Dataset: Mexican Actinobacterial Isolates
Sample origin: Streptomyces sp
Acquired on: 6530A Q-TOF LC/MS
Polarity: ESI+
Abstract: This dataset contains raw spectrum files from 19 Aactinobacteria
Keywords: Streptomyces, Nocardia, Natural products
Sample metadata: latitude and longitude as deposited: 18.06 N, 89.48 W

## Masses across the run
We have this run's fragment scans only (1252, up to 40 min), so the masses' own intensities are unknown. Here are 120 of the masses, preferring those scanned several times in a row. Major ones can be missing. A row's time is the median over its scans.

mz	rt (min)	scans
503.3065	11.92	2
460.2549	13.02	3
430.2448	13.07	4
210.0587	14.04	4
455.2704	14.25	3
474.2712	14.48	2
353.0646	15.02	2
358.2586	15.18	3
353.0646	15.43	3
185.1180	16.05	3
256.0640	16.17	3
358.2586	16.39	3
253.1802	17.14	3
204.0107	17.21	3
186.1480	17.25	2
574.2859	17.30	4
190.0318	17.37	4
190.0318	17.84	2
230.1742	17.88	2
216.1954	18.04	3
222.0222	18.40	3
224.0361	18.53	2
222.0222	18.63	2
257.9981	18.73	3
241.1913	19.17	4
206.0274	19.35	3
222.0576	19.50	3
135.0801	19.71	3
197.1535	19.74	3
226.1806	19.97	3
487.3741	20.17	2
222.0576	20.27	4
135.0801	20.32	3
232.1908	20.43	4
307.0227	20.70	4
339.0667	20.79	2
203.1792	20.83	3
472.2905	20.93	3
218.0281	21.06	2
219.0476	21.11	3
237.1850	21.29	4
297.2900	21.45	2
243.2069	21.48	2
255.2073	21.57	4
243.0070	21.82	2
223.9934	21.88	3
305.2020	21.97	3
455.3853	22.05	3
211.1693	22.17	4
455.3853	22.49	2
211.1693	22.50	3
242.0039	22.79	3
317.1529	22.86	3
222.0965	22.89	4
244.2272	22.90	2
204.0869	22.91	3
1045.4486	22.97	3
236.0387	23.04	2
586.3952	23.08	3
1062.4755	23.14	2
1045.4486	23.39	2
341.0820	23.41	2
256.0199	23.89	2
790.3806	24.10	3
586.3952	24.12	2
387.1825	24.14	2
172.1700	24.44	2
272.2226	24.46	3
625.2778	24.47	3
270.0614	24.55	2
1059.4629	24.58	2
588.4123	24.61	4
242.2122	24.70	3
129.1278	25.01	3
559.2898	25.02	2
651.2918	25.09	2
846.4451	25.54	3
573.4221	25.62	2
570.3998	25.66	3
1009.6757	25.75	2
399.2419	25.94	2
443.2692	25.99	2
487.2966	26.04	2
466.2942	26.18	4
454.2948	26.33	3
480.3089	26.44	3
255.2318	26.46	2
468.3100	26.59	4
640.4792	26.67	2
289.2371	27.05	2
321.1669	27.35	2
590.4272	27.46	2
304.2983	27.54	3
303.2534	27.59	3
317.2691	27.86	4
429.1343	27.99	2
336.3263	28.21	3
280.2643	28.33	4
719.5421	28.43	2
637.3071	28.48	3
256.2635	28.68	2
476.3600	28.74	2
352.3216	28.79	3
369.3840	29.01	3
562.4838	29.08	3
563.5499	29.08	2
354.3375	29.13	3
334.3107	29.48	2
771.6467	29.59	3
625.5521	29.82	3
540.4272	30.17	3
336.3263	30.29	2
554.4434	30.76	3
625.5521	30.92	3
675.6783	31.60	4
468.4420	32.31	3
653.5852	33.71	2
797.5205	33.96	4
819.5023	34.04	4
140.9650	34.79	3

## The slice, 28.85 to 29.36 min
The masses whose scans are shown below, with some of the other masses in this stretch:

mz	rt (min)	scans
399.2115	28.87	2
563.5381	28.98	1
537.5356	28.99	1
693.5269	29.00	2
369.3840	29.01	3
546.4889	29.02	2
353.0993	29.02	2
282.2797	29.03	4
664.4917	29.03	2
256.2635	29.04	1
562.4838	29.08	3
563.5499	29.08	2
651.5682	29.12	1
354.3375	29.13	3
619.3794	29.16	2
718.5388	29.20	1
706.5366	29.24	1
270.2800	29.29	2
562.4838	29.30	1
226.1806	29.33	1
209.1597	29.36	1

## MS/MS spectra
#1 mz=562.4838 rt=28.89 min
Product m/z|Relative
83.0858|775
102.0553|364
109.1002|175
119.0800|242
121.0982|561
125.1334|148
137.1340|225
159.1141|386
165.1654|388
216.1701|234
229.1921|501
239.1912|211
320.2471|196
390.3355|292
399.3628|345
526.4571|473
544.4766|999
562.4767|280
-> Ion formula probably C35H64NO4+.
Peak assignments: 83.0858 C6H11+; 102.0553 C4H8NO2+; 109.1002 C8H13+; 125.1334 C9H17+; 137.1340 C10H17+; 165.1654 C12H21+; 229.1921 C17H25+; 390.3355 C25H44NO2+; 399.3628 C28H47O+; 526.4571 C35H60NO2+; 544.4766 C35H62NO3+; 562.4767 C35H64NO4+ (precursor)

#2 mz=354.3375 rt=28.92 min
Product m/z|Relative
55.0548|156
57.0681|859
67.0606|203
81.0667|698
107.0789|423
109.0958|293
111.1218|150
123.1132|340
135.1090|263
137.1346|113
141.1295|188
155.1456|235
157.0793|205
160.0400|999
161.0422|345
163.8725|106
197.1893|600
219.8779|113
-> Ion formula probably C22H44NO2+. Much of the strong signal is not assigned to this ion.

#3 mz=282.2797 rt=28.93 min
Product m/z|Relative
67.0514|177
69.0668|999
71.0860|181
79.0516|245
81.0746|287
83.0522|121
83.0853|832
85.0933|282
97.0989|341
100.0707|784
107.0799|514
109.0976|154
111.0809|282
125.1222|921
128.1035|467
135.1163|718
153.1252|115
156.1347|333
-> C18H36NO+; most likely C18H35NO as [M+H]+. No structure assigned. Much of the strong signal is not assigned to this ion.

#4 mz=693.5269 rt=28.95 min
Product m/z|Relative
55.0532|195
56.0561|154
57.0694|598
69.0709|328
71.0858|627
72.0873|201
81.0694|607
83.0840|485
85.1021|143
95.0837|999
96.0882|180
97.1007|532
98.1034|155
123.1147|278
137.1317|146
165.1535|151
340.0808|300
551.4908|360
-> By mass alone: 97.1007 C7H13+, 85.1021 C6H13+, 83.0840 C6H11+, 71.0858 C5H11+, 69.0709 C5H9+, 57.0694 C4H9+, 55.0532 C4H7+.

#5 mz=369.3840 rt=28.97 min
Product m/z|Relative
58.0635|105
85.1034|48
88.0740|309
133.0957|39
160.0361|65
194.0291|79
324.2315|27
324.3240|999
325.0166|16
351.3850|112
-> C23H49N2O+; most likely C23H48N2O as [M+H]+. No structure assigned.
Structure candidates for C23H48N2O [M+H]+, most likely first: Stearamidopropyl dimethylamine, CCCCCCCCCCCCCCCCCC(=O)NCCCN(C)C, p=0.45; N-[3-(dimethylamino)propyl]-16-methylheptadecanamide, CC(C)CCCCCCCCCCCCCCC(=O)NCCCN(C)C, p=0.12; N-[1-(dimethylamino)propan-2-yl]octadecanamide, CCCCCCCCCCCCCCCCCC(=O)NC(C)CN(C)C, p=0.04; not listed, p=0.39
Peak assignments: 58.0635 C3H8N+; 88.0740 C4H10NO+; 324.3240 C21H42NO+

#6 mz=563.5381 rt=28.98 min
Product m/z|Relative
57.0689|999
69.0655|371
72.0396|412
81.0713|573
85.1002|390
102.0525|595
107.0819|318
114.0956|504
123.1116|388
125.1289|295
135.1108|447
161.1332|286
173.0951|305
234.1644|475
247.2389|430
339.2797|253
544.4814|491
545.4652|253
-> By mass alone: 135.1108 C5H15N2O2+, 85.1002 C6H13+, 81.0713 C6H9+, 57.0689 C4H9+.

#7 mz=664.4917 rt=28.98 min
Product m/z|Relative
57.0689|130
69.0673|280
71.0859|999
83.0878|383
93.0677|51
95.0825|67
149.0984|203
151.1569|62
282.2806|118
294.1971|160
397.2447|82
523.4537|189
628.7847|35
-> Likely the lipid PE 30:0 (C35H70NO8P, [M+H]+).
Peak assignments: 57.0689 C4H9+; 71.0859 C5H11+; 282.2806 C18H36NO+; 523.4537 C29H64O5P+

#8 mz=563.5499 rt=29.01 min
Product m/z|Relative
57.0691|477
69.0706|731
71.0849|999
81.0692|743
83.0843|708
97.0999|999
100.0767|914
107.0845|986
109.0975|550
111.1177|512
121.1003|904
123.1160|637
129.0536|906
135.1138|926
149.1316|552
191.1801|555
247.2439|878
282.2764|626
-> Appears at about the same time as scan 3, and the two masses fit one molecule, C18H35NO, as [M+H]+ there and [2M+H]+ here. So this ion is probably C36H71N2O2+.
Peak assignments: 57.0691 C4H9+; 69.0706 C5H9+; 71.0849 C5H11+; 81.0692 C6H9+; 83.0843 C6H11+; 97.0999 C7H13+; 100.0767 C5H10NO+; 107.0845 C8H11+; 111.1177 C8H15+; 121.1003 C9H13+; 123.1160 C9H15+; 135.1138 C5H15N2O2+; 149.1316 C11H17+; 191.1801 C14H23+; 247.2439 C18H31+; 282.2764 C18H36NO+

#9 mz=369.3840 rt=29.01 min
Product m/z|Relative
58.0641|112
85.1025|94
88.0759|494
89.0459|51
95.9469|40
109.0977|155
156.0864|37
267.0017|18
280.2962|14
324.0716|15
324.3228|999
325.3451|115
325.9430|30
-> Ion formula probably C23H49N2O+.
Structure candidates for C23H48N2O [M+H]+, most likely first: Stearamidopropyl dimethylamine, CCCCCCCCCCCCCCCCCC(=O)NCCCN(C)C, p=0.38; N-[3-(dimethylamino)propyl]-16-methylheptadecanamide, CC(C)CCCCCCCCCCCCCCC(=O)NCCCN(C)C, p=0.11; N-[1-(dimethylamino)propan-2-yl]octadecanamide, CCCCCCCCCCCCCCCCCC(=O)NC(C)CN(C)C, p=0.04; not listed, p=0.47
Peak assignments: 58.0641 C3H8N+; 85.1025 C6H13+; 88.0759 C4H10NO+; 324.3228 C21H42NO+; 325.3451 C22H45O+

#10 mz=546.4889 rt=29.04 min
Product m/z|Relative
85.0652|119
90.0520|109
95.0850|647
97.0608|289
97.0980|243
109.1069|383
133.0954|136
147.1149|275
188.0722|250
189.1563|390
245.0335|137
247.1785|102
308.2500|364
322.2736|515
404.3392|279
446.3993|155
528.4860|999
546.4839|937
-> Ion formula probably C35H64NO3+. A better scan would help confirm this.

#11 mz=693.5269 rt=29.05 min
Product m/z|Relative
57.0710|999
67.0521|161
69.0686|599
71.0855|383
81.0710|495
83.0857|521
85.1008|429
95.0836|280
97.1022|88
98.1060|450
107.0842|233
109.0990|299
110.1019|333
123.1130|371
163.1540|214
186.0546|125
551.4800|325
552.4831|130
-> A weak lead: PE 32:0, C37H74NO8P, [M+H]+. The selected precursor is its M+1 isotope peak.

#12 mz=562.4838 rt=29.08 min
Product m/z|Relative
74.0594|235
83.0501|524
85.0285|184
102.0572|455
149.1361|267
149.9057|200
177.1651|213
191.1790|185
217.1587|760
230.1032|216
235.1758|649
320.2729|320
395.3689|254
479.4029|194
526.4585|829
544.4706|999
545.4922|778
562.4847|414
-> Ion formula probably C35H64NO4+.
Structure candidates for C35H63NO4 [M+H]+, most likely first: 35-aminobacteriohopane-31,32,33,34-tetrol, CC(CC(O)C(O)C(O)C(O)CN)C1CCC2(C)C1CCC1(C)C2CCC2C3(C)CCCC(C)(C)C3CCC21C, p=0.14; not listed, p=0.86
Peak assignments: 74.0594 C3H8NO+; 83.0501 C5H7O+; 85.0285 C4H5O2+; 177.1651 C13H21+; 191.1790 C14H23+; 217.1587 C15H21O+; 526.4585 C35H60NO2+; 544.4706 C35H62NO3+; 562.4847 C35H64NO4+ (precursor)

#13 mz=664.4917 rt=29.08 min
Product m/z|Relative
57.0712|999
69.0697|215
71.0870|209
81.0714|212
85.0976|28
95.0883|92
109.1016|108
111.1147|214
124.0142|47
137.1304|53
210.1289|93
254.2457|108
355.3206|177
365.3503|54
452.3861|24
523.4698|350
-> [M+H]+ of PE 30:0, C35H70NO8P (rule-based lipid annotation).
Peak assignments: 57.0712 C4H9+; 69.0697 C5H9+; 71.0870 C5H11+; 81.0714 C6H9+; 109.1016 C8H13+; 124.0142 C2H7NO3P+; 137.1304 C10H17+; 210.1289 C15H16N+; 254.2457 C16H32NO+; 355.3206 C22H43O3+; 523.4698 C33H63O4+

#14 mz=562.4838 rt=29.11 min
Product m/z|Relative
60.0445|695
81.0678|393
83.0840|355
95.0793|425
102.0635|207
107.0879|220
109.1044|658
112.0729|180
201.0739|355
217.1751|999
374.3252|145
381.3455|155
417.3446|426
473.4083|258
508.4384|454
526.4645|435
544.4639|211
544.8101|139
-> Ion formula probably C35H64NO4+. A better scan would help confirm this. Much of the strong signal is not assigned to this ion.

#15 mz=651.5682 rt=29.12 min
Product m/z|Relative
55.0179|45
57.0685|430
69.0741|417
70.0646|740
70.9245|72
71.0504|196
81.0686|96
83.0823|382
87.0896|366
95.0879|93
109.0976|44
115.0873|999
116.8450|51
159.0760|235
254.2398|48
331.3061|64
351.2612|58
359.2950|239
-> Tentatively CCCCCCCCC=CCCCCCCCCCC(=O)OC(CCCCCC)CCCCCCC(=O)NC(CCCN)C(=O)O or a related isomer (C39H74N2O5, [M+H]+).
Structure candidates for C39H74N2O5 [M+H]+, most likely first: CCCCCCCCC=CCCCCCCCCCC(=O)OC(CCCCCC)CCCCCCC(=O)NC(CCCN)C(=O)O, p=0.18; CCCCCCCCCCC=CCCCCCCCCCCCC(=O)OC(CCC)CCCCCC(=O)NC(CCCN)C(=O)O, p=0.11; CCCCCCCCCC=CCCCCCCCCCC(=O)OC(CCCCCC)CCCCCC(=O)NC(CCCN)C(=O)O, p=0.06; CCCCCCCCCCC=CCCCC(CCCCCCCC(=O)NC(CCCN)C(=O)O)OC(=O)CCCCCCCCC, p=0.05; CCCCCCC=CCCCCCCCC(=O)OC(CCCCCCCCC)CCCCCCCC(=O)NC(CCCN)C(=O)O, p=0.05; not listed, p=0.55
Peak assignments: 55.0179 C3H3O+; 57.0685 C4H9+; 70.0646 C4H8N+; 71.0504 C4H7O+; 81.0686 C6H9+; 115.0873 C5H11N2O+; 159.0760 C6H11N2O3+; 351.2612 C20H35N2O3+

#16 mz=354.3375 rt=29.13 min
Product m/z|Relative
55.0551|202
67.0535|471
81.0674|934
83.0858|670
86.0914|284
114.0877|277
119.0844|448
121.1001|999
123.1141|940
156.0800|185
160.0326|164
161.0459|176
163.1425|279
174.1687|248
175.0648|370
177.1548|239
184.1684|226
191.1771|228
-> Ion formula probably C22H44NO2+. Much of the strong signal is not assigned to this ion.

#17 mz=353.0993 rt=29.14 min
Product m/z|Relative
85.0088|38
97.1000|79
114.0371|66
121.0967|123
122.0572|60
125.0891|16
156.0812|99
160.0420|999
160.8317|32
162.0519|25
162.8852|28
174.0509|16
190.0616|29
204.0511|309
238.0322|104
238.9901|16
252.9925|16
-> Ion formula probably C16H21N2O3S2+.
Structure candidates for C16H20N2O3S2 [M+H]+, most likely first: Watasemycin B, CC1SC(c2ccccc2O)=NC1C1SCC(C)(C(=O)O)N1C, p=0.26; not listed, p=0.74
Peak assignments: 97.1000 C7H13+; 114.0371 C5H8NS+; 121.0967 C4H13N2O2+; 156.0812 C11H10N+; 160.0420 C6H10NO2S+; 204.0511 C8H14NOS2+; 238.0322 C14H8NOS+

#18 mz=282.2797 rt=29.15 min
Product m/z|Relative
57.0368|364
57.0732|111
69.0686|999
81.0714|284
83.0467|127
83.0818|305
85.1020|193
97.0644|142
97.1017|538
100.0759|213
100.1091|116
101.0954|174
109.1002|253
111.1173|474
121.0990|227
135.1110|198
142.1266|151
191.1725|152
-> C18H36NO+; most likely C18H35NO as [M+H]+. No structure assigned.
Peak assignments: 69.0686 C5H9+; 81.0714 C6H9+; 85.1020 C6H13+; 97.0644 C6H9O+; 97.1017 C7H13+; 100.0759 C5H10NO+; 101.0954 C6H13O+; 109.1002 C8H13+; 111.1173 C8H15+

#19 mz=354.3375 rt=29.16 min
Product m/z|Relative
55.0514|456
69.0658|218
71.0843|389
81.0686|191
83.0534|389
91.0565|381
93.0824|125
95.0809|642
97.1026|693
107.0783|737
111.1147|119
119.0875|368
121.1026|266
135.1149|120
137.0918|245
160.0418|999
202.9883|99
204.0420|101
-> Ion formula C22H44NO2+; adduct and structure open. Much of the strong signal is not assigned to this ion.

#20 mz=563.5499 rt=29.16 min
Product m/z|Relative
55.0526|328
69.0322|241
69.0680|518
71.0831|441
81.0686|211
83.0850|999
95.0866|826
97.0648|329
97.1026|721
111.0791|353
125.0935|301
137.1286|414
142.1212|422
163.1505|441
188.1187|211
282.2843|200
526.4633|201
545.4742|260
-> This mass peaks at the same time as that of scan 3, and the two masses fit one molecule, C18H35NO, as [M+H]+ there and [2M+H]+ here. The ion is then C36H71N2O2+.
Peak assignments: 55.0526 C4H7+; 69.0322 C4H5O+; 69.0680 C5H9+; 81.0686 C6H9+; 83.0850 C6H11+; 95.0866 C7H11+; 97.0648 C6H9O+; 97.1026 C7H13+; 111.0791 C7H11O+; 142.1212 C8H16NO+

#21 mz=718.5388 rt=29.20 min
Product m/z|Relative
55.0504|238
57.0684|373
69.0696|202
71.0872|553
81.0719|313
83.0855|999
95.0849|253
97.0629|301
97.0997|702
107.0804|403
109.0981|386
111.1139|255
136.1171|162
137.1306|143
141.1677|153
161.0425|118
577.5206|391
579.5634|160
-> Level 3: PE 34:1 | C39H76NO8P | [M+H]+. Sum composition; the individual chains are not resolved.
Peak assignments: 57.0684 C4H9+; 69.0696 C5H9+; 71.0872 C5H11+; 83.0855 C6H11+; 95.0849 C7H11+; 97.0629 C6H9O+; 97.0997 C7H13+; 137.1306 C10H17+; 161.0425 C6H9O5+; 577.5206 C37H69O4+

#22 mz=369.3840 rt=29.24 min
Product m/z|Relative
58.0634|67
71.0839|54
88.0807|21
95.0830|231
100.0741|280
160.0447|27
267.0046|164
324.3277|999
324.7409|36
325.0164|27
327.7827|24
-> C23H49N2O+; most likely C23H48N2O as [M+H]+. No structure assigned.
Structure candidates for C23H48N2O [M+H]+, most likely first: Stearamidopropyl dimethylamine, CCCCCCCCCCCCCCCCCC(=O)NCCCN(C)C, p=0.44; N-[3-(dimethylamino)propyl]-16-methylheptadecanamide, CC(C)CCCCCCCCCCCCCCC(=O)NCCCN(C)C, p=0.09; not listed, p=0.47
Peak assignments: 58.0634 C3H8N+; 71.0839 C5H11+; 100.0741 C5H10NO+; 324.3277 C21H42NO+

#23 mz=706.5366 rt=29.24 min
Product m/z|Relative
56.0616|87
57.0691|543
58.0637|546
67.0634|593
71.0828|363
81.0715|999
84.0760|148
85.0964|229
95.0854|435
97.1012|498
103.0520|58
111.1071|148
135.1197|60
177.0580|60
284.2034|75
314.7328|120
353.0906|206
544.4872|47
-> C38H77NO8P+; most likely C38H76NO8P as [M+H]+. No structure assigned. Likely class: Glycerophospholipids.
Structure candidates for C38H76NO8P [M+H]+, most likely first: CCCCCCCCCCCCCCCC(=O)OCC(COP(=O)(O)OCCCN)OC(=O)CCCCCCCCCCCCCCC, p=0.14; PE-NMe(16:0/16:0), CCCCCCCCCCCCCCCC(=O)OCC(COP(=O)(O)OCCNC)OC(=O)CCCCCCCCCCCCCCC, p=0.07; PE-NMe(18:0/14:0), CCCCCCCCCCCCCCCCCC(=O)OCC(COP(=O)(O)OCCNC)OC(=O)CCCCCCCCCCCCC, p=0.03; not listed, p=0.76
Peak assignments: 57.0691 C4H9+; 58.0637 C3H8N+; 81.0715 C6H9+; 95.0854 C7H11+; 97.1012 C7H13+; 284.2034 C19H26NO+; 544.4872 C32H67NO3P+

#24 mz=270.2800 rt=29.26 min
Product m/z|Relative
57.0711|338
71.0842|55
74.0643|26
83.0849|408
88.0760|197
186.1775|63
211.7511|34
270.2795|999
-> C17H36NO+; most likely C17H35NO as [M+H]+. No structure assigned.
Structure candidates for C17H35NO [M+H]+, most likely first: Heptadecanamide, CCCCCCCCCCCCCCCCC(N)=O, p=0.42; 1-deoxymethyl-3-dehydrosphinganine, CCCCCCCCCCCCCCCC(=O)CN, p=0.05; not listed, p=0.53
Peak assignments: 57.0711 C4H9+; 71.0842 C5H11+; 83.0849 C6H11+; 88.0760 C4H10NO+; 270.2795 C17H36NO+ (precursor)

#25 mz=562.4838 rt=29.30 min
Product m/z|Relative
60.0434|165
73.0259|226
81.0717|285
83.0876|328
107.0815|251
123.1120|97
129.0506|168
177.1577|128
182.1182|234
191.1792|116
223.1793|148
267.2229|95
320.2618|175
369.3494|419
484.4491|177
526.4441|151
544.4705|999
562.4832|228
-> Ion formula probably C35H64NO4+.
Structure candidates for C35H63NO4 [M+H]+, most likely first: 35-aminobacteriohopane-31,32,33,34-tetrol, CC(CC(O)C(O)C(O)C(O)CN)C1CCC2(C)C1CCC1(C)C2CCC2C3(C)CCCC(C)(C)C3CCC21C, p=0.20; not listed, p=0.80
Peak assignments: 60.0434 C2H6NO+; 182.1182 C10H16NO2+; 191.1792 C14H23+; 369.3494 C27H45+; 484.4491 C33H58NO+; 544.4705 C35H62NO3+; 562.4832 C35H64NO4+ (precursor)

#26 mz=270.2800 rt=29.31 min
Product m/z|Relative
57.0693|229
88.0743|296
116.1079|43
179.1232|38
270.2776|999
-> Tentatively 4-tridecylmorpholine, CCCCCCCCCCCCCN1CCOCC1 or a related isomer (C17H35NO, [M+H]+).
Peak assignments: 57.0693 C4H9+; 88.0743 C4H10NO+; 116.1079 C6H14NO+; 270.2776 C17H36NO+ (precursor)

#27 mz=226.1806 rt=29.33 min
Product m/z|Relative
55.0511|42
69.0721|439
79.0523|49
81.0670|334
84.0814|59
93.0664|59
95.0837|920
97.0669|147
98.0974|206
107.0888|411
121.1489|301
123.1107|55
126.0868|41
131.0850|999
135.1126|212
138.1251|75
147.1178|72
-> Ion formula C13H24NO2+; adduct and structure open.
Peak assignments: 79.0523 C6H7+; 84.0814 C5H10N+; 95.0837 C7H11+; 98.0974 C6H12N+; 131.0850 C10H11+; 147.1178 C11H15+

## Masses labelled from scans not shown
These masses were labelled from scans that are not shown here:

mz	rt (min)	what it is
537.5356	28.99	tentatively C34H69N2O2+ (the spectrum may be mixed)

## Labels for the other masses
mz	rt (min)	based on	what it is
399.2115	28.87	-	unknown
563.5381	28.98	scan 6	unknown
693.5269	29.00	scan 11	perhaps an isotope peak of C37H75NO8P+
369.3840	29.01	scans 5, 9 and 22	probably C23H48N2O [M+H]+
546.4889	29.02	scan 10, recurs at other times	tentatively C35H64NO3+ (perhaps background, or a peak's tail)
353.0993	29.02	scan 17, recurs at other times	tentatively C16H21N2O3S2+ (perhaps background, or a peak's tail)
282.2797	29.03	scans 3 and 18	probably C18H35NO [M+H]+ (the spectrum may be mixed)
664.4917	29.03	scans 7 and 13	likely PE 30:0, C35H70NO8P [M+H]+
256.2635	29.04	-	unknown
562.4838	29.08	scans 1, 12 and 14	tentatively C35H64NO4+
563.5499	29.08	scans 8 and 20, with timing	probably [2M+H]+ of the molecule that gives 282.2797 (C18H35NO)
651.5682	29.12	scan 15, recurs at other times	tentatively CCCCCCCCC=CCCCCCCCCCC(=O)OC(CCCCCC)CCCCCCC(=O)NC(CCCN)C(=O)O or an isomer, C39H74N2O5 [M+H]+ (perhaps background, or a peak's tail)
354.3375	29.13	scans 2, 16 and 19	tentatively C22H44NO2+ (the spectrum may be mixed)
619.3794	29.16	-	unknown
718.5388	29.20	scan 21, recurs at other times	PE 34:1, C39H76NO8P [M+H]+ (perhaps background, or a peak's tail)
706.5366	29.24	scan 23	probably C38H76NO8P [M+H]+
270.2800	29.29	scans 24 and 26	tentatively 4-tridecylmorpholine or an isomer, C17H35NO [M+H]+, usually a lab contaminant
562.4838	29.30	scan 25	tentatively C35H64NO4+
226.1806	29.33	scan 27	C13H24NO2+
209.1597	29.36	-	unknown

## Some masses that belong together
- At 29.03 min, 2 masses probably come from one molecule, C18H35NO: 282.2797 [M+H]+ and 563.5499 [2M+H]+.